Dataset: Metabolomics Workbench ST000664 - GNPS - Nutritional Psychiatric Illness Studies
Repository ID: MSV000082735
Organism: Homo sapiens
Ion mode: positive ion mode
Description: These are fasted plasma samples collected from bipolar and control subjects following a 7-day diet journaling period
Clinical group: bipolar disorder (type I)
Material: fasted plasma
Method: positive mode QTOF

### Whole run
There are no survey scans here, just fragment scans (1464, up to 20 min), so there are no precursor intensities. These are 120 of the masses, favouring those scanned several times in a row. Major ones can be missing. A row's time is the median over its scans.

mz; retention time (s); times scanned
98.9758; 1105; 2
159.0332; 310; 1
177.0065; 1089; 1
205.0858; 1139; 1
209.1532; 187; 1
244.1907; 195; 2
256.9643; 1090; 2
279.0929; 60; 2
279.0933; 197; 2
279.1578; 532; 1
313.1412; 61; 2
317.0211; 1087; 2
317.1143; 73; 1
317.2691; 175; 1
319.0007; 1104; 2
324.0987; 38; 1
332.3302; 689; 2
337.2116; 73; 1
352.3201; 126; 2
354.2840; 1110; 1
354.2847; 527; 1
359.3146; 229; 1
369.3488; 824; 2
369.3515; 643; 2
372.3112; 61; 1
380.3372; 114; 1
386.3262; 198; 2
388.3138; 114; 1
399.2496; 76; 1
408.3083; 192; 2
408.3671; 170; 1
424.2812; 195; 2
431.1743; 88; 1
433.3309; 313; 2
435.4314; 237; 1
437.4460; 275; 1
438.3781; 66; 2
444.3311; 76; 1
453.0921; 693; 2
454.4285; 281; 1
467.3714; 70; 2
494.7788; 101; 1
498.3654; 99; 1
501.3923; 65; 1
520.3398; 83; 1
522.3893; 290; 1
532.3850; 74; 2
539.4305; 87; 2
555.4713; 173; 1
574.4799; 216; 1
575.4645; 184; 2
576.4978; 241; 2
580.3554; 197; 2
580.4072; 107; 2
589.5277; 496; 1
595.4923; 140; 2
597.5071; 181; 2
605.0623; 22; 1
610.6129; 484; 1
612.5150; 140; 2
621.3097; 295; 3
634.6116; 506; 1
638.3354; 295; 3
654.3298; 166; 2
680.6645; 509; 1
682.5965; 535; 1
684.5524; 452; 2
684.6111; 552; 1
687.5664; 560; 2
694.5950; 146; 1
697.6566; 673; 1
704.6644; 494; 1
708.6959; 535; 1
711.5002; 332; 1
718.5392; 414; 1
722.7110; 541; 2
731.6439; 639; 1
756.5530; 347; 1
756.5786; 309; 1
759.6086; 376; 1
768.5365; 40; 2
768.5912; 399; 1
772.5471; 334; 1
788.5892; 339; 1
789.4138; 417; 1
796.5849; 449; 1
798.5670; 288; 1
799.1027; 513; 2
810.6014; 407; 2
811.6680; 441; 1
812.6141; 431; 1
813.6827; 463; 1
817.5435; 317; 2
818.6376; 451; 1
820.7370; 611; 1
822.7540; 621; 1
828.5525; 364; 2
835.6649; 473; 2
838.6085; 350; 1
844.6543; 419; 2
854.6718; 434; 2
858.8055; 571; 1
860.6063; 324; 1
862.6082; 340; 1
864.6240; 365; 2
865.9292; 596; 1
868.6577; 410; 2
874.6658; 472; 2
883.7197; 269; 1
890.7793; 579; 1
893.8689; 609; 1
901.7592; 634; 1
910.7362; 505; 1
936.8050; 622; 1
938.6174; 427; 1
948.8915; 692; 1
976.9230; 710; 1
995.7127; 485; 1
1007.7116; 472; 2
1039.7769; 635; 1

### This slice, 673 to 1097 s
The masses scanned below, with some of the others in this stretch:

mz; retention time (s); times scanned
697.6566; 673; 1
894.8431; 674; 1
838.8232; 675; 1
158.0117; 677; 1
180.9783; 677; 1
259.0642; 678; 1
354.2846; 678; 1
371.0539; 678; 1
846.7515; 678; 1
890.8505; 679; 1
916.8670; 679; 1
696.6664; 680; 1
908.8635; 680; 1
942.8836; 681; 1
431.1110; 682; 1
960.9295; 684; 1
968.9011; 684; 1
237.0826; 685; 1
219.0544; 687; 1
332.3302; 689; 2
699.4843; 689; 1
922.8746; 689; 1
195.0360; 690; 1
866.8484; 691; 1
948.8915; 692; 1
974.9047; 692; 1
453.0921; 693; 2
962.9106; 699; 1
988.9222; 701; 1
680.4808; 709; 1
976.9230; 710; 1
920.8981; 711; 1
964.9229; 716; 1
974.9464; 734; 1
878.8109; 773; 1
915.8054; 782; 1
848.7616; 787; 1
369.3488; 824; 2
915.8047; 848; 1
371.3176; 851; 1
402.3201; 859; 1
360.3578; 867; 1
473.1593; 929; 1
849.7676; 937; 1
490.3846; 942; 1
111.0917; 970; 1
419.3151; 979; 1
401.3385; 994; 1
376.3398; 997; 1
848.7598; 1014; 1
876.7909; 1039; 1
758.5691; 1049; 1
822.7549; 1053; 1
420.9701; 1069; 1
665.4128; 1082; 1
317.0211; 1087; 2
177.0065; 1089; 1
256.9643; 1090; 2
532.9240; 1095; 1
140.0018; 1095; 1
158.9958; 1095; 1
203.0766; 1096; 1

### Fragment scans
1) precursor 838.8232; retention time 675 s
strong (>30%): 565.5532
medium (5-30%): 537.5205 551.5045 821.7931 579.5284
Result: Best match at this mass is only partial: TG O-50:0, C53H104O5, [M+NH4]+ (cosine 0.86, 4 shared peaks).

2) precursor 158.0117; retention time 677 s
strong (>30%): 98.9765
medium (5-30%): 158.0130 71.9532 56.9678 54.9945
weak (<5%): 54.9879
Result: Reads as inorganic or metal-containing ion. (p = 0.80)

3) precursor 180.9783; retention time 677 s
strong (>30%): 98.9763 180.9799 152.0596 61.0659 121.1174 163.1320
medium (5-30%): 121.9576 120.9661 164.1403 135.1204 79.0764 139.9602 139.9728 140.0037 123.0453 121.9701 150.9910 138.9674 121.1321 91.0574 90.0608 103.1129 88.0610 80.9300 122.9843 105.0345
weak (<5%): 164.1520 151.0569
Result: Reads as inorganic or metal-containing ion. This scan alone may not settle the call. (p = 0.77)

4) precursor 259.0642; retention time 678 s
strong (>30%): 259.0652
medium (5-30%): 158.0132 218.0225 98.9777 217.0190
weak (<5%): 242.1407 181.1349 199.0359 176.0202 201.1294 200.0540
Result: Probably not a sample metabolite as such: iron adduct ion, FeC13H17NO+. (p = 0.67)

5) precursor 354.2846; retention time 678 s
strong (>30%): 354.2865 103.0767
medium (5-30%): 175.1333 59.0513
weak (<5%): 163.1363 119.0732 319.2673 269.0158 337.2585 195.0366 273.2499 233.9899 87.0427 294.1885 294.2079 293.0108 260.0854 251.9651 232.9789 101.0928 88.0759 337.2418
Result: C17H40NO6+; most likely C17H36O6 as [M+NH4]+. No structure assigned. (p = 0.88). Likely class: Organooxygen compounds. This scan alone may not settle the call.
Assigned peaks: 103.0767 C5H11O2+; 175.1333 C9H19O3+; 337.2585 C17H37O6+ (NH3 lost); 354.2865 C17H40NO6+ precursor
Structure candidates for C17H36O6 [M+NH4]+, most likely first: 38% CCCCOCCOCCOCOCCOCCOCCCC; 62% not listed

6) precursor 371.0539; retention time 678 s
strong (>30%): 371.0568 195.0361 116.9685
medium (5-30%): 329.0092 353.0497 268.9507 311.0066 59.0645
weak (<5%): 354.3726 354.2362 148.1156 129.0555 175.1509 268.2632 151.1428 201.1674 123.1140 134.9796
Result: Reads as metal adduct ion. This scan alone may not settle the call. (p = 0.76)

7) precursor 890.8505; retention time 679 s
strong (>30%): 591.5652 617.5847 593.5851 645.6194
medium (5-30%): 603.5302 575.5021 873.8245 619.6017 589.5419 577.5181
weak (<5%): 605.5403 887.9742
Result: Composition C57H112NO5+; not identified further. (p = 0.99). Likely class: Glycerolipids.
Assigned peaks: 577.5181 C37H69O4+; 593.5851 C39H77O3+; 617.5847 C41H77O3+; 619.6017 C41H79O3+; 645.6194 C43H81O3+; 873.8245 C57H109O5+ (NH3 lost)

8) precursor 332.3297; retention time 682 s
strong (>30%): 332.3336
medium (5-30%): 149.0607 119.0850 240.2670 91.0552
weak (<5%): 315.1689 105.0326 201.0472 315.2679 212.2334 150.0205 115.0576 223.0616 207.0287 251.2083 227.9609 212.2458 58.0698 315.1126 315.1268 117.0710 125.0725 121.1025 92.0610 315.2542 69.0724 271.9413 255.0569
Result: Best ion formula, uncertain: C23H42N+. This scan alone may not settle the call.

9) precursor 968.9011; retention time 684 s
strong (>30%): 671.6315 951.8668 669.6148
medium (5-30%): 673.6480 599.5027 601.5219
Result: Composition C63H118NO5+; not identified further. Another ion of the same compound would help confirm this. (p = 0.91).
Assigned peaks: 599.5027 C39H67O4+; 601.5219 C39H69O4+; 669.6148 C45H81O3+; 671.6315 C45H83O3+; 673.6480 C45H85O3+

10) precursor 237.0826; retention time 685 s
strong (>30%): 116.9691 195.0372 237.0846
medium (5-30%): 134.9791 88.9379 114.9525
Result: Reads as inorganic or metal-containing ion. (p = 0.93)

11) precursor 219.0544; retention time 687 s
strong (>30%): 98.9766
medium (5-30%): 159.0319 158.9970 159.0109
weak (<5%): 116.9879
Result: Reads as metal adduct ion. (p = 0.60)

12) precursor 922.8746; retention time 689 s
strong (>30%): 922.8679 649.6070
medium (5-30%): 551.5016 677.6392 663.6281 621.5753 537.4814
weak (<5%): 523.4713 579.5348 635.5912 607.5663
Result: The ion is best explained as C58H116NO6+.
Assigned peaks: 523.4713 C33H63O4+; 551.5016 C35H67O4+; 579.5348 C37H71O4+; 607.5663 C39H75O4+; 663.6281 C43H83O4+

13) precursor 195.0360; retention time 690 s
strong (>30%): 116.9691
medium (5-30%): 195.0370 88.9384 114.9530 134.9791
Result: Reads as inorganic or metal-containing ion. (p = 0.80)

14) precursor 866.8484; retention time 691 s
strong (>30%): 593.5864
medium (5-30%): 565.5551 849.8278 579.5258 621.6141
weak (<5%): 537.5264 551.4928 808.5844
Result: Best ion formula, uncertain: C55H112NO5+.
Assigned peaks: 537.5264 C35H69O3+; 565.5551 C37H73O3+; 593.5864 C39H77O3+; 621.6141 C41H81O3+; 849.8278 C55H109O5+ (NH3 lost)

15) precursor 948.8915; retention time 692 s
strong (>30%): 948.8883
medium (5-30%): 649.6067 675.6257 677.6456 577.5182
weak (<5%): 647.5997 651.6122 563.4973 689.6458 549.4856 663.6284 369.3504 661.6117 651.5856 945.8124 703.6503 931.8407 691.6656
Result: Composition C60H118NO6+; not identified further. (p = 0.95). Likely class: Glycerolipids.
Assigned peaks: 369.3504 C27H45+; 549.4856 C35H65O4+; 577.5182 C37H69O4+; 647.5997 C42H79O4+; 661.6117 C43H81O4+; 663.6284 C43H83O4+; 675.6257 C44H83O4+; 677.6456 C44H85O4+; 689.6458 C45H85O4+; 691.6656 C45H87O4+; 948.8883 C60H118NO6+ precursor

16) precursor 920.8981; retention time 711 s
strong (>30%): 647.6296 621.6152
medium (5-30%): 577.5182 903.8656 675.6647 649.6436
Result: Best ion formula, uncertain: C59H118NO5+.
Assigned peaks: 621.6152 C41H81O3+; 647.6296 C43H83O3+; 675.6647 C45H87O3+

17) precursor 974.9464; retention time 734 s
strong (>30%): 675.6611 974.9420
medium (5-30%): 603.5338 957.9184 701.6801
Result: Best ion formula, uncertain: C63H124NO5+.
Assigned peaks: 675.6611 C45H87O3+; 701.6801 C47H89O3+; 957.9184 C63H121O5+ (NH3 lost); 974.9420 C63H124NO5+ precursor

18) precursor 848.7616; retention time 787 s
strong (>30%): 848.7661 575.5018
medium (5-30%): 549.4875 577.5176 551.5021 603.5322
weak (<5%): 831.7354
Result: Best ion formula, uncertain: C53H102NO6+.
Assigned peaks: 549.4875 C35H65O4+; 551.5021 C35H67O4+; 575.5018 C37H67O4+; 577.5176 C37H69O4+; 603.5322 C39H71O4+; 848.7661 C53H102NO6+ precursor

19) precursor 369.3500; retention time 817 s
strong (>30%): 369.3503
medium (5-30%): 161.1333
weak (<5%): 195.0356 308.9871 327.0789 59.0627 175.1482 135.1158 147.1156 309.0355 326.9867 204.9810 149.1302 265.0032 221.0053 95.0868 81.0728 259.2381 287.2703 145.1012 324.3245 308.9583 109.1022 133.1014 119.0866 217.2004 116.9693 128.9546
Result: Best ion formula, uncertain: C27H45+.

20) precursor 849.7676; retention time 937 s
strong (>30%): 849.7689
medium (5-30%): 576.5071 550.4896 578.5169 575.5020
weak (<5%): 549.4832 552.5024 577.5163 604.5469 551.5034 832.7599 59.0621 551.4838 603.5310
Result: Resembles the [M+NH4]+ spectrum of TG 48:2 (m/z 820.7389); the precursor differs by +CH3N. (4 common, 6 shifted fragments) Likely C52H97NO6, observed as [M+NH4]+. The scaffold is a hypothesis.
Assigned peaks: 549.4832 C30H65N2O6+; 551.4838 C33H63N2O4+; 552.5024 C34H66NO4+; 578.5169 C36H68NO4+; 849.7689 C52H101N2O6+ precursor

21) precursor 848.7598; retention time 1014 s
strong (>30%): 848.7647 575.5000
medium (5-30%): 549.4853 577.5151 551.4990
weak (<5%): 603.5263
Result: Best ion formula, uncertain: C53H102NO6+.
Assigned peaks: 549.4853 C35H65O4+; 575.5000 C37H67O4+; 848.7647 C53H102NO6+ precursor

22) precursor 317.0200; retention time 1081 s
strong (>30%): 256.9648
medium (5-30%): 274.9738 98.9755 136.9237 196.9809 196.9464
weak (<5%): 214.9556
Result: Reads as inorganic or metal-containing ion. (p = 0.80)

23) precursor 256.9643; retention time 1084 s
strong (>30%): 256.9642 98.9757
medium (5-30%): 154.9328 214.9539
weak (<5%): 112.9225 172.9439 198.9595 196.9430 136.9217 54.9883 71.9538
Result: Reads as inorganic or metal-containing ion. (p = 0.80)

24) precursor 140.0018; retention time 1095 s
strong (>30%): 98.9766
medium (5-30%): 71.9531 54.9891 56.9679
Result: Reads as inorganic or metal-containing ion. (p = 0.80)

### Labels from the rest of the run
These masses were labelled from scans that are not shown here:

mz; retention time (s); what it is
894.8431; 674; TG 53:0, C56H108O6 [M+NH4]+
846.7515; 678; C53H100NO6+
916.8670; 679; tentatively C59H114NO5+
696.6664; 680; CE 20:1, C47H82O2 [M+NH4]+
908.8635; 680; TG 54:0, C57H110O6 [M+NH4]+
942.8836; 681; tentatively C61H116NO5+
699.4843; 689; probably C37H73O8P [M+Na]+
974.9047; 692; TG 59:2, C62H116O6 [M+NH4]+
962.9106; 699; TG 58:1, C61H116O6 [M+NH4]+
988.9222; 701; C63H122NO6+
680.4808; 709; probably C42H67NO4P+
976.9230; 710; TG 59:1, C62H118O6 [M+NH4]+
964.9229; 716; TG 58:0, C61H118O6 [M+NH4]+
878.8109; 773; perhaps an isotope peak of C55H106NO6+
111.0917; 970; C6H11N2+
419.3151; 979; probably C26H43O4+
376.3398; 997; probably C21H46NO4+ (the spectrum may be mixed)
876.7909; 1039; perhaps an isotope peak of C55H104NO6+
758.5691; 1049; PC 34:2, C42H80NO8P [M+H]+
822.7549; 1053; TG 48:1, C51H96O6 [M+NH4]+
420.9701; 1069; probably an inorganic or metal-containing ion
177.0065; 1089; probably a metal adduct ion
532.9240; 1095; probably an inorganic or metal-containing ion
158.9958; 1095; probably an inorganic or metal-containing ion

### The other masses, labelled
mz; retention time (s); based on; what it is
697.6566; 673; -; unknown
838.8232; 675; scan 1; unknown
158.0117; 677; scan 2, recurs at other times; probably an inorganic or metal-containing ion (perhaps background, or a peak's tail)
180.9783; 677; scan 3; probably an inorganic or metal-containing ion
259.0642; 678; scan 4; probably an iron adduct ion
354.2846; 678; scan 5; probably C17H36O6 [M+NH4]+
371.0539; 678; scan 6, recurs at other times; probably a metal adduct ion (perhaps background, or a peak's tail)
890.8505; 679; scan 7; C57H112NO5+
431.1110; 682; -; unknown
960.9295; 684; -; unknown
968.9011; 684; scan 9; probably C63H118NO5+
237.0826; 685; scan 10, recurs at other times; probably an inorganic or metal-containing ion (perhaps background, or a peak's tail)
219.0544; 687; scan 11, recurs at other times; probably a metal adduct ion (perhaps background, or a peak's tail)
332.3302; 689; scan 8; tentatively C23H42N+
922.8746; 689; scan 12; C58H116NO6+
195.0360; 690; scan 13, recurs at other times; probably an inorganic or metal-containing ion (perhaps background, or a peak's tail)
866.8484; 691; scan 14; tentatively C55H112NO5+
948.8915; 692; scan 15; C60H118NO6+
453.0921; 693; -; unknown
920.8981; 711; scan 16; tentatively C59H118NO5+
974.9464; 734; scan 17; tentatively C63H124NO5+
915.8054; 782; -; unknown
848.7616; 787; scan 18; tentatively C53H102NO6+
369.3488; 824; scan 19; tentatively C27H45+
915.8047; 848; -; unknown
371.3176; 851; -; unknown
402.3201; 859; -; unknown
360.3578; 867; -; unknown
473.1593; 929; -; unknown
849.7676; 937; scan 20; probably C52H97NO6 [M+NH4]+
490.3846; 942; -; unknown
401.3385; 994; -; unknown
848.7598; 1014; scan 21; tentatively C53H102NO6+
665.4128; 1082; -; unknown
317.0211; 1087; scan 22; probably an inorganic or metal-containing ion
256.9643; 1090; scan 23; probably an inorganic or metal-containing ion
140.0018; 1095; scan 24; probably an inorganic or metal-containing ion
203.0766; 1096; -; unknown